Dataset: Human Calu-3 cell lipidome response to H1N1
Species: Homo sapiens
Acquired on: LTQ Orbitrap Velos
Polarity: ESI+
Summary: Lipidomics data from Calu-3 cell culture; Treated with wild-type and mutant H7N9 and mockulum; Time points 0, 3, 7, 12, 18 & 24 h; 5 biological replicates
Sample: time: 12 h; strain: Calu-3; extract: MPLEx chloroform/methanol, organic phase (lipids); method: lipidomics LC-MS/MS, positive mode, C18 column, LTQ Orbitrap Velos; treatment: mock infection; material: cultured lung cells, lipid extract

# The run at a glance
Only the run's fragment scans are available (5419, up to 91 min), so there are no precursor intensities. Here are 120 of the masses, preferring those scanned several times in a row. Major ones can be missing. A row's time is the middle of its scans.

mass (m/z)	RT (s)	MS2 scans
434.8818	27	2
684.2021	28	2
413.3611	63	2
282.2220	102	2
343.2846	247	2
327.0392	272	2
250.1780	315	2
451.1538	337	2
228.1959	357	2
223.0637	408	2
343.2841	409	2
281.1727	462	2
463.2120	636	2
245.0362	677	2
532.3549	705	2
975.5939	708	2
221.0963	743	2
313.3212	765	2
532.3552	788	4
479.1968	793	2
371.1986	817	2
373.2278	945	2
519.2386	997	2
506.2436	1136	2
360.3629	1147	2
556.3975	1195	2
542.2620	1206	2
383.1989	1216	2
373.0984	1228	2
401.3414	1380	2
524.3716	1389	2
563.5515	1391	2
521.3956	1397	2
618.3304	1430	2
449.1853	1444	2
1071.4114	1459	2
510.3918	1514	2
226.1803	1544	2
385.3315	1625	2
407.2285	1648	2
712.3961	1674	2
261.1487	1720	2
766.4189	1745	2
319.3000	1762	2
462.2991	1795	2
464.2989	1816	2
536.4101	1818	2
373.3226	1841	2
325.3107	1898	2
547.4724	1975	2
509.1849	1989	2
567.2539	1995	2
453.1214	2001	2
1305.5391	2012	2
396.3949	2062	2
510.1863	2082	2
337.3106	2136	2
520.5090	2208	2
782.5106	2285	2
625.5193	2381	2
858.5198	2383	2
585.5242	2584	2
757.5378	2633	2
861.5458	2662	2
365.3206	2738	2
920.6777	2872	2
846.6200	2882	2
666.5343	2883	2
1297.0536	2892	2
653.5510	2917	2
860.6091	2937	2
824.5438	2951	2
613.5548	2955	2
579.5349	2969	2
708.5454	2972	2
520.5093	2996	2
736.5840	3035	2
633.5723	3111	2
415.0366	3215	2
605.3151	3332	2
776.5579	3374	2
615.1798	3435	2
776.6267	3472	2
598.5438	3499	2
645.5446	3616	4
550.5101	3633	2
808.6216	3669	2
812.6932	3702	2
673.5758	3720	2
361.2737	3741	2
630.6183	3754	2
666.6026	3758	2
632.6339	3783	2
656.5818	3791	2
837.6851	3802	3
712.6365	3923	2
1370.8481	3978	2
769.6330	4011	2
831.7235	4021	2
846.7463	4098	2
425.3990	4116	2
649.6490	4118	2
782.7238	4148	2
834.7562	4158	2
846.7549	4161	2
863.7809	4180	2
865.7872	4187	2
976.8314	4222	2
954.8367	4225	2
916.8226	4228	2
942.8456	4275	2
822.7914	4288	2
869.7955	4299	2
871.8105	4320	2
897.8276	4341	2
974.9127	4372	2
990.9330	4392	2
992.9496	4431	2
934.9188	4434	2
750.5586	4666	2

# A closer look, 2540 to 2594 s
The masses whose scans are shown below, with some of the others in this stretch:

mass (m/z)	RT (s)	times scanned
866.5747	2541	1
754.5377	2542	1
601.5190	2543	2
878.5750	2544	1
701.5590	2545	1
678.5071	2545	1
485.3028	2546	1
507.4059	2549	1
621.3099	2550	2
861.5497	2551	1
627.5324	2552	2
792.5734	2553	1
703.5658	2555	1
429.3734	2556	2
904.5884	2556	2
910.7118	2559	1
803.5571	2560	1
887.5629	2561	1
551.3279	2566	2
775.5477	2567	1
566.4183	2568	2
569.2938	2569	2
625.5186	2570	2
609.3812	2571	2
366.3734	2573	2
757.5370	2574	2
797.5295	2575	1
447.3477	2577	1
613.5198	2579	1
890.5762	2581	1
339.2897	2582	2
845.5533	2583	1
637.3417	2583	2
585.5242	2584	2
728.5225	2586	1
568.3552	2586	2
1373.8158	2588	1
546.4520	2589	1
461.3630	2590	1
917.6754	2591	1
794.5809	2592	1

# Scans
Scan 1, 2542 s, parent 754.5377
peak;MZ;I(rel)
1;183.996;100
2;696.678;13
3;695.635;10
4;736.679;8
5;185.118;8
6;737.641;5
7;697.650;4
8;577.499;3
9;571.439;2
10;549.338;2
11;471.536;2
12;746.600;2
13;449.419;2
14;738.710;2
Tentative formulas, best first: C40H78NNaO8P+, score 0.13. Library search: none.

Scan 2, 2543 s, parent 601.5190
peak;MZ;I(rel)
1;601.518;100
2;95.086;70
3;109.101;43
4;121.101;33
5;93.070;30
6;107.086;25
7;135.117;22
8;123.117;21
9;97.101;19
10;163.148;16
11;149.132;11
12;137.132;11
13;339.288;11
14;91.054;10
Likely formula C39H70O5 ([M+H-H2O]+, ion C39H69O4+). Class: Glycerolipids.
Peak assignments:
m/z 91.054 C7H7+
m/z 93.070 C7H9+
m/z 95.086 C7H11+
m/z 97.101 C7H13+
m/z 107.086 C8H11+
m/z 109.101 C8H13+
m/z 121.101 C9H13+
m/z 123.117 C9H15+
m/z 135.117 C10H15+
m/z 137.132 C10H17+
m/z 149.132 C11H17+
m/z 163.148 C12H19+
m/z 339.288 C21H39O3+
m/z 601.518 C39H69O4+ precursor

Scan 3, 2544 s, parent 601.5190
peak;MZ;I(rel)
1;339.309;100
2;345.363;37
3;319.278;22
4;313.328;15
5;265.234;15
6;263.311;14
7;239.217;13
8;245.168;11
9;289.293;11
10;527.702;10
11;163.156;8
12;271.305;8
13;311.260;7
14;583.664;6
The ion is C39H69O4+. A better scan would help confirm this.

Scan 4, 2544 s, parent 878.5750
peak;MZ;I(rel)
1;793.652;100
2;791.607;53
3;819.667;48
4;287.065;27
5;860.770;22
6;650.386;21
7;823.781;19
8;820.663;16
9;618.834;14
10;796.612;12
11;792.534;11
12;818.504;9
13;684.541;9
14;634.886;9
Ion formula probably C45H85NO13P+. This ion alone may not settle the call. Much of the strong signal is not assigned to this ion.

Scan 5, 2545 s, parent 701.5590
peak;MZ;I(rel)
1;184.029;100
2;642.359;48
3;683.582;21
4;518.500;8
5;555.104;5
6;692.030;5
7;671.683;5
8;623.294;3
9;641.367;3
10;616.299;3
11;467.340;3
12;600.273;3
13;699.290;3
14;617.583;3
Ion formula probably C39H78N2O6P+.
Peak assignments:
m/z 184.029 C8H9O3P+•

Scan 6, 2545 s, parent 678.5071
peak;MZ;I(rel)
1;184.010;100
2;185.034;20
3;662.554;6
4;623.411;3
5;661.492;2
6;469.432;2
The ion is C36H73NO8P+. A better scan would help confirm this.

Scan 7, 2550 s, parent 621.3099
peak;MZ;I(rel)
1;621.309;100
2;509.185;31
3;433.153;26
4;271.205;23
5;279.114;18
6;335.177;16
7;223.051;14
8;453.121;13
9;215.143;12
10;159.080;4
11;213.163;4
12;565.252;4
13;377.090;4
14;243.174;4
Likely formula C33H50O7P2 ([M+H]+, ion C33H51O7P2+). Class: Benzene and substituted derivatives.
Peak assignments:
m/z 159.080 C11H11O+
m/z 213.163 C16H21+
m/z 215.143 C15H19O+
m/z 223.051 C11H12O3P+
m/z 243.174 C17H23O+
m/z 271.205 C19H27O+
m/z 279.114 C15H20O3P+
m/z 335.177 C19H28O3P+
m/z 377.090 C15H23O7P2+
m/z 433.153 C19H31O7P2+
m/z 453.121 C21H27O7P2+
m/z 509.185 C25H35O7P2+
m/z 621.309 C33H51O7P2+ precursor

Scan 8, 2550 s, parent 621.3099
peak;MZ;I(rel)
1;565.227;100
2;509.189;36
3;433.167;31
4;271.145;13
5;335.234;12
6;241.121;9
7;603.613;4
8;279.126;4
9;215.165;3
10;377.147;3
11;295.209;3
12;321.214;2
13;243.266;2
The ion is C33H51O7P2+. A better scan would help confirm this.

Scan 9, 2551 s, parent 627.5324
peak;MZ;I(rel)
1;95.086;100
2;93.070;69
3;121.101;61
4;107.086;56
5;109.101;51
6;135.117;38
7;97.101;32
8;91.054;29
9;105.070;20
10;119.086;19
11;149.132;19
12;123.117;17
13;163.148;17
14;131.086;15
Likely formula C41H72O5 ([M+H-H2O]+, ion C41H71O4+). Class: Glycerolipids.
Peak assignments:
m/z 91.054 C7H7+
m/z 93.070 C7H9+
m/z 95.086 C7H11+
m/z 97.101 C7H13+
m/z 105.070 C8H9+
m/z 107.086 C8H11+
m/z 109.101 C8H13+
m/z 119.086 C9H11+
m/z 121.101 C9H13+
m/z 123.117 C9H15+
m/z 131.086 C10H11+
m/z 135.117 C10H15+
m/z 149.132 C11H17+
m/z 163.148 C12H19+

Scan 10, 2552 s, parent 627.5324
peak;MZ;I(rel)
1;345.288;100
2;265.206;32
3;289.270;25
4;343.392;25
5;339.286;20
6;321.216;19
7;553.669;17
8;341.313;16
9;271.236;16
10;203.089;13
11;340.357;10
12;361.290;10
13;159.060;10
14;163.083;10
The ion is C41H71O4+. A better scan would help confirm this.

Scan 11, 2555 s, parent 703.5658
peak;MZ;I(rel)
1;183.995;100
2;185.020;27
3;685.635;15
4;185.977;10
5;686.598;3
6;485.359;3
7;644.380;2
Ion formula probably C39H78N2O6P+. The selected precursor is its M+2 isotope peak.

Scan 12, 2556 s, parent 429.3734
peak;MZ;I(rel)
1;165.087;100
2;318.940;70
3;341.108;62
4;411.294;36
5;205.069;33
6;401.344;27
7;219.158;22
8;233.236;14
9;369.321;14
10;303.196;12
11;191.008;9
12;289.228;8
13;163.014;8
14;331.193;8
Ion formula probably C29H49O2+. A better scan would help confirm this. Much of the strong signal is not assigned to this ion.

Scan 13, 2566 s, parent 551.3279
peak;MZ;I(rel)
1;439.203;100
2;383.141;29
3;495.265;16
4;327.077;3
Tentatively bis(2,4-ditert-butylphenyl) phenyl phosphate, CC(C)(C)c1ccc(OP(=O)(Oc2ccccc2)Oc2ccc(C(C)(C)C)cc2C(C)(C)C)c(C(C)(C)C)c1 (C34H47O4P, [M+H]+).
Structure candidates for C34H47O4P [M+H]+, most likely first:
bis(2,4-ditert-butylphenyl) phenyl phosphate, CC(C)(C)c1ccc(OP(=O)(Oc2ccccc2)Oc2ccc(C(C)(C)C)cc2C(C)(C)C)c(C(C)(C)C)c1, p=0.55
something else, p=0.45
Peak assignments:
m/z 383.141 C22H24O4P+
m/z 439.203 C26H32O4P+
m/z 495.265 C30H40O4P+ loss of C4H8

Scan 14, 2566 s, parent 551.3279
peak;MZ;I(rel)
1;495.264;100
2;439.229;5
Likely formula C34H47O4P ([M+H]+, ion C34H48O4P+). A better scan would help confirm this.
Structure candidates for C34H47O4P [M+H]+, most likely first:
bis(2,4-ditert-butylphenyl) phenyl phosphate, CC(C)(C)c1ccc(OP(=O)(Oc2ccccc2)Oc2ccc(C(C)(C)C)cc2C(C)(C)C)c(C(C)(C)C)c1, p=0.44
something else, p=0.56
Peak assignments:
m/z 495.264 C30H40O4P+ loss of C4H8

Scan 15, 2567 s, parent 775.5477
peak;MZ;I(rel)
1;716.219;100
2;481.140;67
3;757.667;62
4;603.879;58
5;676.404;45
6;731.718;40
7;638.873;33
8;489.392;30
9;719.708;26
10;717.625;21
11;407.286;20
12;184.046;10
Ion formula probably C42H80O10P+. This ion alone may not settle the call.

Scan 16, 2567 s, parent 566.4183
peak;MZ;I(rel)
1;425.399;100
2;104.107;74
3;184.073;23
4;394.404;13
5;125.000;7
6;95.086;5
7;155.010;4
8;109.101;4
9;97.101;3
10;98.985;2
The ion is C29H61NO7P+. Class: Glycerophospholipids.
Peak assignments:
m/z 95.086 C7H11+
m/z 104.107 C5H14NO+
m/z 125.000 C2H6O4P+
m/z 184.073 C5H15NO4P+
m/z 394.404 C26H52NO+
m/z 425.399 C27H53O3+

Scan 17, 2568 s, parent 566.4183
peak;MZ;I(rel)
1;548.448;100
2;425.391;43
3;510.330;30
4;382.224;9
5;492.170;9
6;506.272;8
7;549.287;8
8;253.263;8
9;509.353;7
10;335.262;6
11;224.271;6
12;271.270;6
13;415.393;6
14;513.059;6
Ion formula probably C29H61NO7P+.

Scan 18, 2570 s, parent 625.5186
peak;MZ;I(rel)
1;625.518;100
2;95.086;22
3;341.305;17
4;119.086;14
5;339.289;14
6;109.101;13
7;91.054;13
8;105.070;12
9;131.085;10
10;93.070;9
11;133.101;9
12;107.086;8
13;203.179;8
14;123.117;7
Likely formula C41H70O5 ([M+H-H2O]+, ion C41H69O4+). Class: Glycerolipids.
Peak assignments:
m/z 91.054 C7H7+
m/z 93.070 C7H9+
m/z 95.086 C7H11+
m/z 105.070 C8H9+
m/z 107.086 C8H11+
m/z 109.101 C8H13+
m/z 119.086 C9H11+
m/z 123.117 C9H15+
m/z 131.085 C10H11+
m/z 133.101 C10H13+
m/z 203.179 C15H23+
m/z 339.289 C21H39O3+
m/z 341.305 C21H41O3+
m/z 625.518 C41H69O4+ precursor

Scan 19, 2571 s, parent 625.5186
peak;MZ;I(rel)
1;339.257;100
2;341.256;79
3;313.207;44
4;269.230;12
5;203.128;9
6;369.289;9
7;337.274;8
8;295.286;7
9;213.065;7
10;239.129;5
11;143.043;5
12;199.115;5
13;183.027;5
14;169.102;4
The ion is C41H69O4+. A better scan would help confirm this. Much of the strong signal is not assigned to this ion.

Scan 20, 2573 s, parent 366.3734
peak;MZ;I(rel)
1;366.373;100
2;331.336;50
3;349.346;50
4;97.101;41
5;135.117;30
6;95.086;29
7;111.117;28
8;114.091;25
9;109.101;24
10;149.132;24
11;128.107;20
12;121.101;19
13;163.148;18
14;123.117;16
Likely formula C24H47NO ([M+H]+, ion C24H48NO+). Class: Fatty Acyls.
Peak assignments:
m/z 95.086 C7H11+
m/z 97.101 C7H13+
m/z 109.101 C8H13+
m/z 111.117 C8H15+
m/z 114.091 C6H12NO+
m/z 121.101 C9H13+
m/z 123.117 C9H15+
m/z 128.107 C7H14NO+
m/z 135.117 C10H15+
m/z 149.132 C11H17+
m/z 163.148 C12H19+
m/z 331.336 C24H43+ loss of H2O + NH3
m/z 349.346 C24H45O+ loss of NH3
m/z 366.373 C24H48NO+ precursor

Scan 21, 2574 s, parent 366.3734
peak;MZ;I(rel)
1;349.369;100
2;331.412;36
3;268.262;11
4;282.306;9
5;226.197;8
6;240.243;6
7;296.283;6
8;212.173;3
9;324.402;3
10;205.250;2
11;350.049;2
Ion formula probably C24H48NO+.

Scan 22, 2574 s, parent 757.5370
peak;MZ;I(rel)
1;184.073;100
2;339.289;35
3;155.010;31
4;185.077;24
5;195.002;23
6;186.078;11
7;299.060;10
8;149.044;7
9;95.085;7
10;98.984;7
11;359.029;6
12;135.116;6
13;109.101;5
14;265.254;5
Fragments with one fitting formula: 135.116 C10H15+, 109.101 C8H13+, 95.085 C7H11+. Formula: undetermined. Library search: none.

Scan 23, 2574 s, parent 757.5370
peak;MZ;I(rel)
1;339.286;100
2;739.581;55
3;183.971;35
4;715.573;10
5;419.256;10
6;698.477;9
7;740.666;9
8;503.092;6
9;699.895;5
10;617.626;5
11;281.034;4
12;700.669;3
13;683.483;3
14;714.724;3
Ion formula probably C42H78O9P+.

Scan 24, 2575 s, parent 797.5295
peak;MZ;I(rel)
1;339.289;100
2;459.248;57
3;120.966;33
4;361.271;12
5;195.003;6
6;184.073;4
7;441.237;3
Ion formula probably C42H79NaO10P+.
Peak assignments:
m/z 195.003 C3H9NaO6P+
m/z 339.289 C21H39O3+
m/z 361.271 C21H38NaO3+
m/z 459.248 C21H41NaO7P+

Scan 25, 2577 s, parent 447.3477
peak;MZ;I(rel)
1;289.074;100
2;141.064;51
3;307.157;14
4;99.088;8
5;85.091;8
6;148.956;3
Ion formula probably C28H47O4+. A better scan would help confirm this. Much of the strong signal is not assigned to this ion.

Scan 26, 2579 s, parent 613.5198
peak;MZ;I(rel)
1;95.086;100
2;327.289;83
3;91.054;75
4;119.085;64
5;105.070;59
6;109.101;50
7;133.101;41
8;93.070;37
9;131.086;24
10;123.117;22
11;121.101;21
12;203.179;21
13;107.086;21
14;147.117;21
Ion formula probably C40H69O4+.
Peak assignments:
m/z 91.054 C7H7+
m/z 93.070 C7H9+
m/z 95.086 C7H11+
m/z 105.070 C8H9+
m/z 107.086 C8H11+
m/z 109.101 C8H13+
m/z 119.085 C9H11+
m/z 121.101 C9H13+
m/z 123.117 C9H15+
m/z 131.086 C10H11+
m/z 133.101 C10H13+
m/z 147.117 C11H15+
m/z 203.179 C15H23+
m/z 327.289 C20H39O3+

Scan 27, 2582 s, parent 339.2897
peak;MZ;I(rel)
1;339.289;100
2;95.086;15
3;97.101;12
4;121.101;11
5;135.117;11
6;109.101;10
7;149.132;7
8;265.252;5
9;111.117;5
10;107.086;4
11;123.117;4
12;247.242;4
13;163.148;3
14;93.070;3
Lipid MG 18:1 (C21H40O4, [M+H-H2O]+), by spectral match. Class: monoacylglycerol.
Peak assignments:
m/z 93.070 C7H9+
m/z 95.086 C7H11+
m/z 97.101 C7H13+
m/z 107.086 C8H11+
m/z 109.101 C8H13+
m/z 111.117 C8H15+
m/z 121.101 C9H13+
m/z 123.117 C9H15+
m/z 135.117 C10H15+
m/z 149.132 C11H17+
m/z 163.148 C12H19+
m/z 247.242 C18H31+ loss of C3H8O3
m/z 265.252 C18H33O+ loss of C3H6O2
m/z 339.289 C21H39O3+ precursor

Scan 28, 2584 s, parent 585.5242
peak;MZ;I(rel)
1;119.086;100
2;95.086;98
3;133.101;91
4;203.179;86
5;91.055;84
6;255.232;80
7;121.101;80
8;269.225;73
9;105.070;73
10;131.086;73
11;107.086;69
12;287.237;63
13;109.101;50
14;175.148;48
Likely formula C39H68O3 ([M+H]+, ion C39H69O3+).
Structure candidates for C39H68O3 [M+H]+, most likely first:
nonadecanoyl (5Z,8Z,11Z,14Z)-icosa-5,8,11,14-tetraenoate, CCCCCC=CCC=CCC=CCC=CCCCC(=O)OC(=O)CCCCCCCCCCCCCCCCCC, p=0.23
CCCCCC=CCC=CCC=CCC=CCCCC(=O)OCC(=O)CCCCCCCCCCCCCCCCC (in silico), p=0.03
something else, p=0.74
Peak assignments:
m/z 91.055 C7H7+
m/z 95.086 C7H11+
m/z 105.070 C8H9+
m/z 107.086 C8H11+
m/z 109.101 C8H13+
m/z 119.086 C9H11+
m/z 121.101 C9H13+
m/z 131.086 C10H11+
m/z 133.101 C10H13+
m/z 175.148 C13H19+
m/z 203.179 C15H23+
m/z 255.232 C16H31O2+
m/z 269.225 C20H29+
m/z 287.237 C20H31O+

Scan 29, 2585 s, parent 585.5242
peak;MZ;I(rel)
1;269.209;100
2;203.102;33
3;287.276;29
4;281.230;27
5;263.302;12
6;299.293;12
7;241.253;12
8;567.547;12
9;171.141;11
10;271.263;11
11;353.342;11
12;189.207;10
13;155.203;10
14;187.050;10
Ion formula probably C39H69O3+. A better scan would help confirm this.

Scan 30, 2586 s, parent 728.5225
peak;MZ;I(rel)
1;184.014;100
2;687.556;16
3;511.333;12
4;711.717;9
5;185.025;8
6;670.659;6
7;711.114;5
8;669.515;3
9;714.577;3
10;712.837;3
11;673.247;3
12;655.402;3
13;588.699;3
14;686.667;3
Ion formula probably C40H75NO8P+. Class: Glycerophospholipids.

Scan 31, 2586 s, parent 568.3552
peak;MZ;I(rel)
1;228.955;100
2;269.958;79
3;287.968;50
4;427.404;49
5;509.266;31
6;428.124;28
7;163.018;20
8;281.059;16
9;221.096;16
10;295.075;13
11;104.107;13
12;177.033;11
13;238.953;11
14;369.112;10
Ion formula probably C34H51NO4P+. This ion alone may not settle the call. Much of the strong signal is not assigned to this ion.

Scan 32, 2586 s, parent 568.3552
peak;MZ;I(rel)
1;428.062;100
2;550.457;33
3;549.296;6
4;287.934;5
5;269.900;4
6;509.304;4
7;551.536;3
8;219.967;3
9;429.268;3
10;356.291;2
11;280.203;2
Ion formula probably C34H51NO4P+. This ion alone may not settle the call. Much of the strong signal is not assigned to this ion.

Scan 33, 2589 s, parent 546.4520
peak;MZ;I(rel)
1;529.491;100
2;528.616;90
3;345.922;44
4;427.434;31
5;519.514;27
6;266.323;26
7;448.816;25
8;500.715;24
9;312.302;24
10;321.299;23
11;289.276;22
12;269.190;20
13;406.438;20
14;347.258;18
Ion formula probably C34H60NO4+. A better scan would help confirm this.

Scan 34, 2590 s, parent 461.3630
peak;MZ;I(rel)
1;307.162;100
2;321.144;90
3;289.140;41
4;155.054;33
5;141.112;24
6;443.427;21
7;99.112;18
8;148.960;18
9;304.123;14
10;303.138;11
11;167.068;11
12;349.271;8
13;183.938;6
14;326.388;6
Ion formula probably C29H49O4+. A better scan would help confirm this. Much of the strong signal is not assigned to this ion.

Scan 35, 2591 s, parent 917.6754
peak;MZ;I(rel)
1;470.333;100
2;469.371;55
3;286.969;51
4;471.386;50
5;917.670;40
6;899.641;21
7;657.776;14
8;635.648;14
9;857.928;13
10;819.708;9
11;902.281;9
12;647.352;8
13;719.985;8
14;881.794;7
Ion formula probably C53H94N2O8P+.
Peak assignments:
m/z 899.641 C53H90NO8P+•
m/z 917.670 C53H94N2O8P+ precursor

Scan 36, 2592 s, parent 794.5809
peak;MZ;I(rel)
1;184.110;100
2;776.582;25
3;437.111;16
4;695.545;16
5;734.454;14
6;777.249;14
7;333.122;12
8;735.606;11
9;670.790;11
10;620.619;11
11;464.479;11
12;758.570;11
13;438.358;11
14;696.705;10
Ion formula probably C42H83NO10P+. The selected precursor is its M+2 isotope peak.

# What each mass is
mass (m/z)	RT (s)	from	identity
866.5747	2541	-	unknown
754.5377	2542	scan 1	unknown
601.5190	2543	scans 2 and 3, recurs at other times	probably C39H70O5 [M+H-H2O]+ (perhaps background, or a peak's tail)
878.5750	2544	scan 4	tentatively C45H85NO13P+ (the spectrum may be mixed)
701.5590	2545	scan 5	tentatively C39H78N2O6P+
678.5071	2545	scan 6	probably C36H73NO8P+
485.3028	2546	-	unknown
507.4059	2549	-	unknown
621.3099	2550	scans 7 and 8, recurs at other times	probably C33H50O7P2 [M+H]+ (perhaps background, or a peak's tail)
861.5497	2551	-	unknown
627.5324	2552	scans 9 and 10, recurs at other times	probably C41H72O5 [M+H-H2O]+ (perhaps background, or a peak's tail)
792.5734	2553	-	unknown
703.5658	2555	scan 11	perhaps an isotope peak of C39H78N2O6P+
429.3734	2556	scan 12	tentatively C29H49O2+ (the spectrum may be mixed)
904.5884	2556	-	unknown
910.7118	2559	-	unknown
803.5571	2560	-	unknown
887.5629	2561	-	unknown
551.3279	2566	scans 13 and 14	tentatively bis(2,4-ditert-butylphenyl) phenyl phosphate, C34H47O4P [M+H]+, usually a lab contaminant
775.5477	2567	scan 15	tentatively C42H80O10P+
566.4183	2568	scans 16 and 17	C29H61NO7P+
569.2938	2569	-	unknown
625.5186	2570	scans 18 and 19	probably C41H70O5 [M+H-H2O]+
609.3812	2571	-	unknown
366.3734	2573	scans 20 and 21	probably C24H47NO [M+H]+
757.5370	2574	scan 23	tentatively C42H78O9P+
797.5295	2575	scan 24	tentatively C42H79NaO10P+
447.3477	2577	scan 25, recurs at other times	tentatively C28H47O4+ (the spectrum may be mixed) (perhaps background, or a peak's tail)
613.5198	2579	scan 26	tentatively C40H69O4+
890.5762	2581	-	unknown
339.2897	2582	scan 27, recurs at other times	putatively MG 18:1, C21H40O4 [M+H-H2O]+ (perhaps background, or a peak's tail)
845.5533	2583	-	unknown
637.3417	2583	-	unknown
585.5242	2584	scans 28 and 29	probably C39H68O3 [M+H]+
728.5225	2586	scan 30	tentatively C40H75NO8P+
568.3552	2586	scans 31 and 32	tentatively C34H51NO4P+ (the spectrum may be mixed)
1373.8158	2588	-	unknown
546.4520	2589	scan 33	tentatively C34H60NO4+
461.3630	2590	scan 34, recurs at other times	tentatively C29H49O4+ (the spectrum may be mixed) (perhaps background, or a peak's tail)
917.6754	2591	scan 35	tentatively C53H94N2O8P+
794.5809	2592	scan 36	perhaps an isotope peak of C42H83NO10P+